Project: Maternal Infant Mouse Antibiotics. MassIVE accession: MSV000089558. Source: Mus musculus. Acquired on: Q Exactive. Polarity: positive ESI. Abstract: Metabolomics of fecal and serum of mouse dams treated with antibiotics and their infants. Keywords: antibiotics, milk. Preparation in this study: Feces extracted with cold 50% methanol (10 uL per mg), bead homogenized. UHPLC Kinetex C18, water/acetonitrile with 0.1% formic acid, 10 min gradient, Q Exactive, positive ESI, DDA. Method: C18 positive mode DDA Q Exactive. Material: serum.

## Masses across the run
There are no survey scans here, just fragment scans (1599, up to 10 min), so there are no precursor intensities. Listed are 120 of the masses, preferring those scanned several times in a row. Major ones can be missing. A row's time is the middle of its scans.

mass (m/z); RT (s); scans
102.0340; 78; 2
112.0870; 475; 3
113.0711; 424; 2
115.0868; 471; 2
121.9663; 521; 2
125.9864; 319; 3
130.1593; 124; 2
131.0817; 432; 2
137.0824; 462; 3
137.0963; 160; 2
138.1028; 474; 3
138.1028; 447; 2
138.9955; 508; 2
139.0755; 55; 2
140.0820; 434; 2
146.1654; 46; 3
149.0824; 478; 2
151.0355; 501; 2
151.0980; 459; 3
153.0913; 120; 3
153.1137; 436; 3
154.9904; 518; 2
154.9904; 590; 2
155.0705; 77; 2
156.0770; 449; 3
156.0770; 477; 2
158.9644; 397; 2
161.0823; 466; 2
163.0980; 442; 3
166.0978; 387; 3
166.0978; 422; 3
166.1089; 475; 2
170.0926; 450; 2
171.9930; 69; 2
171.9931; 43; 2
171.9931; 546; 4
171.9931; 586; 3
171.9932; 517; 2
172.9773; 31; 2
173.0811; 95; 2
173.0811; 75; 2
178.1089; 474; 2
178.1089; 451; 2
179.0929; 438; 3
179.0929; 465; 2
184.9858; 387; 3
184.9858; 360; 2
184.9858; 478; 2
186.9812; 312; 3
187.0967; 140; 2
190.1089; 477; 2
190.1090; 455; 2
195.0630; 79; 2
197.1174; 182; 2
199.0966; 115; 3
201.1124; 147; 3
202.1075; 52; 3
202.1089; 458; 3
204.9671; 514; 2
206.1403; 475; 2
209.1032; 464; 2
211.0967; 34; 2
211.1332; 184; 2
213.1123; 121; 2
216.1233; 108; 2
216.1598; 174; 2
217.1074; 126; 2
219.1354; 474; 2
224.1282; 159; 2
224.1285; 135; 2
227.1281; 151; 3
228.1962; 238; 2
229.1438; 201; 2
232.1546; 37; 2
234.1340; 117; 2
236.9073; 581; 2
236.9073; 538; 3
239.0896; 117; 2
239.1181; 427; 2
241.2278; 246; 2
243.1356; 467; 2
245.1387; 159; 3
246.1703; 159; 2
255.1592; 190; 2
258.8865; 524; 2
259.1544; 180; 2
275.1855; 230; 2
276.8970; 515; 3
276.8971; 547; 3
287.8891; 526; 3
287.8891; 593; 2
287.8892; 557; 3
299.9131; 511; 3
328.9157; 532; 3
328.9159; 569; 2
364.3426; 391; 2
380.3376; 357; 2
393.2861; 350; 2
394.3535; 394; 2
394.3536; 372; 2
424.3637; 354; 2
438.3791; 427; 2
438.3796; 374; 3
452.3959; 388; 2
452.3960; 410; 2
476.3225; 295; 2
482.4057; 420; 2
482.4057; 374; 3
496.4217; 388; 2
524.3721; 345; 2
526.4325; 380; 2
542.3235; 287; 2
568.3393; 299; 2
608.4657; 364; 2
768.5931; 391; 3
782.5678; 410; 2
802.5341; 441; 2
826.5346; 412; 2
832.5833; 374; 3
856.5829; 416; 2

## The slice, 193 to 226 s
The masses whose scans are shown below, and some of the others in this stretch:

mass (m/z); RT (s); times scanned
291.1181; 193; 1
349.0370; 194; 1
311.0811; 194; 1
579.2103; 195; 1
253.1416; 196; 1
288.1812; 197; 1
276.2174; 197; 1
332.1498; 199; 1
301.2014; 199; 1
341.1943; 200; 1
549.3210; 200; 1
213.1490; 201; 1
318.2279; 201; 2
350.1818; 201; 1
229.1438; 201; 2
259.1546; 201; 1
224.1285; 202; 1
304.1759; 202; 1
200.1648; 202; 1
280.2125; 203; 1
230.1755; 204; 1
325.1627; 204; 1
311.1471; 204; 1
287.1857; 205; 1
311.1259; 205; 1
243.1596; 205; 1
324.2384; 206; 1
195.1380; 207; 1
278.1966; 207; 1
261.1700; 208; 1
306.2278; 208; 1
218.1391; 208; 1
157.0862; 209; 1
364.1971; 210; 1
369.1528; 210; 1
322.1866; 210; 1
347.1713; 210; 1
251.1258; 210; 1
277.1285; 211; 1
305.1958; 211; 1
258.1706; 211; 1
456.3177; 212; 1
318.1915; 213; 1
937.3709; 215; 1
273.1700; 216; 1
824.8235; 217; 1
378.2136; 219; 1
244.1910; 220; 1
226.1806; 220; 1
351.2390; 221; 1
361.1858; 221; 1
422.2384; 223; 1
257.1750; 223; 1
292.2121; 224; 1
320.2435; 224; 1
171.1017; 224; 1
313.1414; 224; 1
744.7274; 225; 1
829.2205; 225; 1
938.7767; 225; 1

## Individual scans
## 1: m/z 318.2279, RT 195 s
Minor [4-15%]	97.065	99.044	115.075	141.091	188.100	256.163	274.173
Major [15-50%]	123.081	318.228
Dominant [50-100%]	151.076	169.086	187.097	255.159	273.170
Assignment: Precursor loses C2H7N to 273.170. C16H32NO5+; most likely C16H28O5 as [M+NH4]+. No structure assigned. Confidence 0.78.

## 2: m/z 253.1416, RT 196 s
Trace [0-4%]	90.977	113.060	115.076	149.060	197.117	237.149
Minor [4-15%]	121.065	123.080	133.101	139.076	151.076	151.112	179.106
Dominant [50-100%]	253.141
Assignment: C12H22NaO4+; most likely C12H22O4 as [M+Na]+. No structure assigned. Another ion of the same compound would help confirm this. Confidence 0.81.

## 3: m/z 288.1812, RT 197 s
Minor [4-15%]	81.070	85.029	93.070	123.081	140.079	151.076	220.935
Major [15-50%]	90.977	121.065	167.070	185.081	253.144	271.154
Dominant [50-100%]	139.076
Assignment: C14H26NO5+; most likely C14H22O5 as [M+NH4]+. No structure assigned. Confidence 0.96.

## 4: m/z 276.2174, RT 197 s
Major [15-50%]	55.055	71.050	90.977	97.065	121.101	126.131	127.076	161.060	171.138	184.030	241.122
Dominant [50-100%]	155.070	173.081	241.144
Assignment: The ion is C14H30NO4+. Another ion of the same compound would help confirm this. Much of the strong signal is not assigned to this ion.

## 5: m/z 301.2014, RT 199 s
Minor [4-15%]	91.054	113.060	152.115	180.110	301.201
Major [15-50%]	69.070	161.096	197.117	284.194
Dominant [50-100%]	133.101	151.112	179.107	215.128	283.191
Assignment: Comes out with scan 1, and together they fit one molecule, C16H28O5, as [M+NH4]+ there and [M+H]+ here. That would make the ion C16H29O5+.

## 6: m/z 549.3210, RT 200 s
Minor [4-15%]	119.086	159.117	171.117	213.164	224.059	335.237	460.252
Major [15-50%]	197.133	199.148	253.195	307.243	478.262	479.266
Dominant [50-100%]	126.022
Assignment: C26H49N2O8S+; most likely C26H45NO8S as [M+NH4]+. No structure assigned. Confidence 0.72. Class: Steroids and steroid derivatives.
Candidates for C26H45NO8S [M+NH4]+, with the chance of each:
- CC(CC(O)C(=O)NCCS(=O)(=O)O)C1CCC2C3C(O)CC4CC(O)CCC4(C)C3CC(O)C12C 11%
- CC(CC(O)C(=O)NCCS(=O)(=O)O)C1CC(O)C2C3C(O)CC4CC(O)CCC4(C)C3CCC12C 3%
- none of these 86%

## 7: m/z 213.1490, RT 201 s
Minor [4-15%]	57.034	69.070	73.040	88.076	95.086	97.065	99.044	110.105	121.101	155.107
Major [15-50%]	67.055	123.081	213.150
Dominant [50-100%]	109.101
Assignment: Appears at about the same time as scan 2, and the two masses fit one molecule, C12H22O4, as [M+Na]+ there and [M+H-H2O]+ here. That would make the ion C12H21O3+.

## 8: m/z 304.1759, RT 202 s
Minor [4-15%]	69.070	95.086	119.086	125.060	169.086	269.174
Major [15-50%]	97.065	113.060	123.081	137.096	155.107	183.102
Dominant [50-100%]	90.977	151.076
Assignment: C14H26NO6+; most likely C14H22O6 as [M+NH4]+. No structure assigned. Confidence 0.81.

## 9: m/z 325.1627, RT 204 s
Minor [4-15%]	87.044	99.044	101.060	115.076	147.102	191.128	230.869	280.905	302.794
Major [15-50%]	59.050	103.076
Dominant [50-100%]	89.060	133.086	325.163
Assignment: Low-mass fragments fit 147.102 C7H15O3+, 133.086 C6H13O3+, 103.076 C5H11O2+, 89.060 C4H9O2+, 59.050 C3H7O+. Ranked ion formulas (unconfirmed): C15H26NaO6+, score 0.13. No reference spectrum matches.

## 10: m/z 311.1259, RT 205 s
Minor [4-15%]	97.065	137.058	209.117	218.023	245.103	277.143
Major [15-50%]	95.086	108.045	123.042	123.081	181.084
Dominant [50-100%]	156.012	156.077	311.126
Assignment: The ion is C14H24KO5+. Another ion of the same compound would help confirm this.

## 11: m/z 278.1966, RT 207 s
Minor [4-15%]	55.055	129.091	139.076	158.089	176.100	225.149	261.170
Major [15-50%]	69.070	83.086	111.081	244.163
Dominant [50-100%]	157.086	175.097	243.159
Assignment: Peaks explained: 243.159 C13H23O4+, 175.097 C8H15O4+, 83.086 C6H11+. C13H28NO5+; most likely C13H24O5 as [M+NH4]+. No structure assigned. Confidence 1.00. Class: Hydroxy acids and derivatives.
Candidates for C13H24O5 [M+NH4]+, with the chance of each:
- CC(C)(CO)COC(=O)CCCCCCC(=O)O (in silico) 17%
- 8-(5-hydroxypentoxy)-8-oxooctanoic acid, O=C(O)CCCCCCC(=O)OCCCCCO 8%
- none of these 75%

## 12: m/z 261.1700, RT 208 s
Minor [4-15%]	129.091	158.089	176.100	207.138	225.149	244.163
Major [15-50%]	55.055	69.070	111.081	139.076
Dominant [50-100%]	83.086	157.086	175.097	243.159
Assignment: Appears at about the same time as scan 11, and together they fit one molecule, C13H24O5, as [M+NH4]+ there and [M+H]+ here. So this ion is probably C13H25O5+.
Candidates for C13H24O5 [M+H]+, with the chance of each:
- CC(C)(CO)COC(=O)CCCCCCC(=O)O (in silico) 12%
- 8-(5-hydroxypentoxy)-8-oxooctanoic acid, O=C(O)CCCCCCC(=O)OCCCCCO 6%
- none of these 82%

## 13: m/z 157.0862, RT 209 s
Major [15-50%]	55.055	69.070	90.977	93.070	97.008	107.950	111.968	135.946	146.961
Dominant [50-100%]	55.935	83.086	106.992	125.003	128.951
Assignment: Precursor loses CH2O2 + H2O to 93.070, C2H2O3 to 83.086. The ion is C8H13O3+. A better scan would help confirm this. Much of the strong signal is not assigned to this ion.

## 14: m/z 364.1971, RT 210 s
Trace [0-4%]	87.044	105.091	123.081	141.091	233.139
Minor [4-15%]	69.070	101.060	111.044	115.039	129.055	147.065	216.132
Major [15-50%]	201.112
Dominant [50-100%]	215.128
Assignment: C16H30NO8+; most likely C16H26O8 as [M+NH4]+. No structure assigned. Confidence 1.00. Class: Carboxylic acids and derivatives.

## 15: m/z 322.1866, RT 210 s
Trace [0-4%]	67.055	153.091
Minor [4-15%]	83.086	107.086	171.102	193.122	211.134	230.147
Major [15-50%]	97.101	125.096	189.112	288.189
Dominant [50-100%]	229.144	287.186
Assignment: C14H28NO7+; most likely C14H24O7 as [M+NH4]+. No structure assigned. A better scan would help confirm this. Confidence 0.86.

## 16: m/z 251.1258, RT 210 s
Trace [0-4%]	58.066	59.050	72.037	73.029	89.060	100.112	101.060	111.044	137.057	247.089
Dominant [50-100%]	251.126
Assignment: Best ion formula, uncertain: C12H20NaO4+. A better scan would help confirm this. Confidence 0.75.

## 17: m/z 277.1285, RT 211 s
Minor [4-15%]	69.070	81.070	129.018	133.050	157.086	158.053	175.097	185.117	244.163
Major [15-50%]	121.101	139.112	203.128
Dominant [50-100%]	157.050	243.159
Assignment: Precursor loses C2H2O3 to 203.128. Fragment formulas: 203.128 C10H19O4+, 157.050 C7H9O4+, 139.112 C9H15O+. The ion is C12H21O7+. Confidence 1.00.

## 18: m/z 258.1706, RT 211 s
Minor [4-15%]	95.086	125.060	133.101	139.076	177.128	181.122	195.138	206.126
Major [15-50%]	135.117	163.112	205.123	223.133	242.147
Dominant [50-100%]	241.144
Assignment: C13H24NO4+; most likely C13H20O4 as [M+NH4]+. No structure assigned. Confidence 0.99.

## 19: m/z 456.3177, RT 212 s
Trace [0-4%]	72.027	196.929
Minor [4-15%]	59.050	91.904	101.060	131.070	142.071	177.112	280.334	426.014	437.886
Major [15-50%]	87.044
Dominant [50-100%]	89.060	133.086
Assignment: Assigned product ions: 133.086 C6H13O3+, 89.060 C4H9O2+. C21H46NO9+; most likely C21H42O9 as [M+NH4]+. No structure assigned. Confidence 0.92.

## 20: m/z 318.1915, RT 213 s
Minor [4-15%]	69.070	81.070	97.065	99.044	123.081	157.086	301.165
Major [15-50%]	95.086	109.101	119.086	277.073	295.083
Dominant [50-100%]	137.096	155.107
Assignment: Fragment formulas: 155.107 C9H15O2+, 137.096 C9H13O+, 119.086 C9H11+, 95.086 C7H11+. The ion is C15H28NO6+. Confidence 1.00.

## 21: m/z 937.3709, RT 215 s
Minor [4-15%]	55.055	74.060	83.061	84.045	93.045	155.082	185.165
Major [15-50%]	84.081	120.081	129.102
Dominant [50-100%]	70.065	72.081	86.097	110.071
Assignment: Low-mass fragments fit 110.071 C5H8N3+, 86.097 C5H12N+, 84.081 C5H10N+, 72.081 C4H10N+, 70.065 C4H8N+. No formula scored well. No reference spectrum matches.

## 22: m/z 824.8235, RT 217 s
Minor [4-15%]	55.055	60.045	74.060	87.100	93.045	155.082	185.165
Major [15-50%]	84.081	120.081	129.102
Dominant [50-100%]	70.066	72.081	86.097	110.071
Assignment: Low-mass fragments fit 110.071 C5H8N3+, 86.097 C5H12N+, 84.081 C5H10N+, 72.081 C4H10N+, 70.066 C4H8N+. No formula scored well. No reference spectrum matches.

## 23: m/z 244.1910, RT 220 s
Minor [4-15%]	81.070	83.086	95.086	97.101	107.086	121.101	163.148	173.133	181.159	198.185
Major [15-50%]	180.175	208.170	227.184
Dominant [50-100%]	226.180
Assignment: C13H26NO3+; most likely C13H25NO3 as [M+H]+. No structure assigned. Confidence 0.98. Class: Fatty Acyls.
Candidates for C13H25NO3 [M+H]+, with the chance of each:
- 13-amino-13-oxotridecanoic acid, NC(=O)CCCCCCCCCCCC(=O)O (in silico) 21%
- none of these 79%

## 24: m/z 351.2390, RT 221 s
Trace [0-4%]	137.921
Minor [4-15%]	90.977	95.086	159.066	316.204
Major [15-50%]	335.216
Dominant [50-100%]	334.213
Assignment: Precursor loses NH3 to 334.213. Ranked ion formulas (unconfirmed): C18H31N4O3+, score 0.80. The first would be C18H30N4O3 as [M+H]+. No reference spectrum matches.

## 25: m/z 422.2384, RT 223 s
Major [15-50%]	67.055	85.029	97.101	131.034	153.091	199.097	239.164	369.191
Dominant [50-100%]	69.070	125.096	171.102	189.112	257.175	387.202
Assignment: C19H36NO9+; most likely C19H32O9 as [M+NH4]+. No structure assigned. Confidence 0.97.

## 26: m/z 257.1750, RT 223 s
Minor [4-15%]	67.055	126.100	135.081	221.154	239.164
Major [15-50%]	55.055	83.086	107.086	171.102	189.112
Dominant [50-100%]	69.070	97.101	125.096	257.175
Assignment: Assigned product ions: 125.096 C8H13O+, 69.070 C5H9+. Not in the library, but it fragments like Azelaic acid (O=C(O)CCCCCCCC(=O)O) offset by +68.0626 = +C5H8. (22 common, 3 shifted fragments) Formula C14H24O4, [M+H]+. Treat the relationship as a lead only.

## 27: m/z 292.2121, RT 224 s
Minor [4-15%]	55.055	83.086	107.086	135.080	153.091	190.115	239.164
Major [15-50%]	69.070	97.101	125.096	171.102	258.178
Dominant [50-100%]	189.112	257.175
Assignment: Precursor loses H2O + NH3 to 257.175. Peaks explained: 257.175 C14H25O4+, 189.112 C9H17O4+, 125.096 C8H13O+, 97.101 C7H13+. [M+NH4]+ of C14H26O5; best candidate, uncertain: neopentyl glycol azelate, CC(C)(CO)COC(=O)CCCCCCCC(=O)O. Confidence 0.54. Class: Hydroxy acids and derivatives.
Candidates for C14H26O5 [M+NH4]+, with the chance of each:
- neopentyl glycol azelate, CC(C)(CO)COC(=O)CCCCCCCC(=O)O 54%
- 9-(5-hydroxypentoxy)-9-oxononanoic acid, O=C(O)CCCCCCCC(=O)OCCCCCO 4%
- none of these 42%

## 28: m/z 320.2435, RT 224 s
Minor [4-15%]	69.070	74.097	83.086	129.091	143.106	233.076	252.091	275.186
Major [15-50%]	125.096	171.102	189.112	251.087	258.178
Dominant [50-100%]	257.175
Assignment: Assigned product ions: 257.175 C14H25O4+, 189.112 C9H17O4+, 171.102 C9H15O3+, 125.096 C8H13O+. C16H34NO5+; most likely C16H30O5 as [M+NH4]+. No structure assigned. Confidence 0.90.
Candidates for C16H30O5 [M+NH4]+, with the chance of each:
- Gemcabene, CC(C)(CCCCOCCCCC(C)(C)C(=O)O)C(=O)O 14%
- O=C(O)CCCCCCCC(=O)OCCCCCCCO (in silico) 7%
- none of these 79%

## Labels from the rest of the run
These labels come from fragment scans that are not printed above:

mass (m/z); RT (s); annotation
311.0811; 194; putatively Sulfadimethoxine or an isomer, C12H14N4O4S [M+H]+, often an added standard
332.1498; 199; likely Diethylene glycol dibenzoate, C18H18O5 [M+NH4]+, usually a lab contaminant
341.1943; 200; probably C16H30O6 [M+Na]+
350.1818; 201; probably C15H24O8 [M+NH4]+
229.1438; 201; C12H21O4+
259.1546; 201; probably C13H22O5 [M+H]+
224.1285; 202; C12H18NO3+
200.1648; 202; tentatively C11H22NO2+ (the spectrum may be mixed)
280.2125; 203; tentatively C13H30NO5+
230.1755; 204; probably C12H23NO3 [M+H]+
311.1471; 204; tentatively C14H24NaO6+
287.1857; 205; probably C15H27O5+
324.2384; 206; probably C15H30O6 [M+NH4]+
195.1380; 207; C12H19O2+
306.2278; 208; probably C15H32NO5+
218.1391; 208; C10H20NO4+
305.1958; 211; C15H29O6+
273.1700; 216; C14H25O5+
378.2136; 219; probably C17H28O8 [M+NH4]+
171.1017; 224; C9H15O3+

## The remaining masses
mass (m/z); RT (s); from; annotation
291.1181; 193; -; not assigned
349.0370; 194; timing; probably [M+K]+ of the molecule that gives 311.0811 (putatively Sulfadimethoxine or an isomer), often an added standard
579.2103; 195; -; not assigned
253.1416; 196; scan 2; probably C12H22O4 [M+Na]+
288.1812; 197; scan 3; probably C14H22O5 [M+NH4]+
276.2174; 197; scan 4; probably C14H30NO4+ (the spectrum may be mixed)
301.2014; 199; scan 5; probably C16H28O5 [M+H]+
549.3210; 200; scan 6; probably C26H45NO8S [M+NH4]+
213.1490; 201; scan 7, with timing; probably [M+H-H2O]+ of the molecule that gives 253.1416 (C12H22O4)
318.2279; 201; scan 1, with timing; probably [M+NH4]+ of the molecule that gives 301.2014 (C16H28O5)
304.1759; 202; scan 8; probably C14H22O6 [M+NH4]+
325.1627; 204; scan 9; not assigned
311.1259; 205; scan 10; probably C14H24KO5+
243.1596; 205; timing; probably [M+H-H2O]+ of the molecule that gives 261.1700 (C13H24O5)
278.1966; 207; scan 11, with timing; probably [M+NH4]+ of the molecule that gives 261.1700 (C13H24O5)
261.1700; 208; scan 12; probably C13H24O5 [M+H]+
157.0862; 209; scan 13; probably C8H13O3+ (the spectrum may be mixed)
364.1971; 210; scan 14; probably C16H26O8 [M+NH4]+
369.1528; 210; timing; probably [M+Na]+ of the molecule that gives 364.1971 (C16H26O8)
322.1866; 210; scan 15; probably C14H24O7 [M+NH4]+
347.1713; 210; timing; probably [M+H]+ of the molecule that gives 364.1971 (C16H26O8)
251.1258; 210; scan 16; tentatively C12H20NaO4+
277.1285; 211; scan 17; C12H21O7+
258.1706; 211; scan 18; probably C13H20O4 [M+NH4]+
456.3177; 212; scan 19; probably C21H42O9 [M+NH4]+
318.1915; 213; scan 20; C15H28NO6+
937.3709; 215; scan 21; not assigned
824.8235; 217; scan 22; not assigned
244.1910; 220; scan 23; probably C13H25NO3 [M+H]+
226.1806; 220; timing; probably [M+H-H2O]+ of the molecule that gives 244.1910 (C13H25NO3)
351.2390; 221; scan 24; not assigned
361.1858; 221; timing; probably [M+H]+ of the molecule that gives 378.2136 (C17H28O8)
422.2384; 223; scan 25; probably C19H32O9 [M+NH4]+
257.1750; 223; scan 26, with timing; probably [M+H-H2O]+ of the molecule that gives 292.2121 (tentatively neopentyl glycol azelate), usually a lab contaminant
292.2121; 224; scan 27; tentatively neopentyl glycol azelate, C14H26O5 [M+NH4]+, usually a lab contaminant
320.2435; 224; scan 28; probably C16H30O5 [M+NH4]+
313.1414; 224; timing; probably [M+K]+ of the molecule that gives 292.2121 (tentatively neopentyl glycol azelate), usually a lab contaminant
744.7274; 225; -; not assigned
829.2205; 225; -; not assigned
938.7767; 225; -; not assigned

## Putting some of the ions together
- At 194 s, 2 masses probably come from one molecule, putatively Sulfadimethoxine or an isomer (C12H14N4O4S), often an added standard: 311.0811 [M+H]+ and 349.0370 [M+K]+.
- At 196 s, 2 masses probably come from one molecule, C12H22O4: 253.1416 [M+Na]+ and 213.1490 [M+H-H2O]+.
- At 199 s, 2 masses probably come from one molecule, C16H28O5: 301.2014 [M+H]+ and 318.2279 [M+NH4]+.
- At 208 s, 3 masses probably come from one molecule, C13H24O5: 261.1700 [M+H]+, 278.1966 [M+NH4]+ and 243.1596 [M+H-H2O]+.
- At 210 s, 3 masses probably come from one molecule, C16H26O8: 364.1971 [M+NH4]+, 347.1713 [M+H]+ and 369.1528 [M+Na]+.
- At 219 s, 2 masses probably come from one molecule, C17H28O8: 378.2136 [M+NH4]+ and 361.1858 [M+H]+.
- At 220 s, 2 masses probably come from one molecule, C13H25NO3: 244.1910 [M+H]+ and 226.1806 [M+H-H2O]+.
- At 224 s, 3 masses probably come from one molecule, tentatively neopentyl glycol azelate (C14H26O5), usually a lab contaminant: 292.2121 [M+NH4]+, 313.1414 [M+K]+ and 257.1750 [M+H-H2O]+.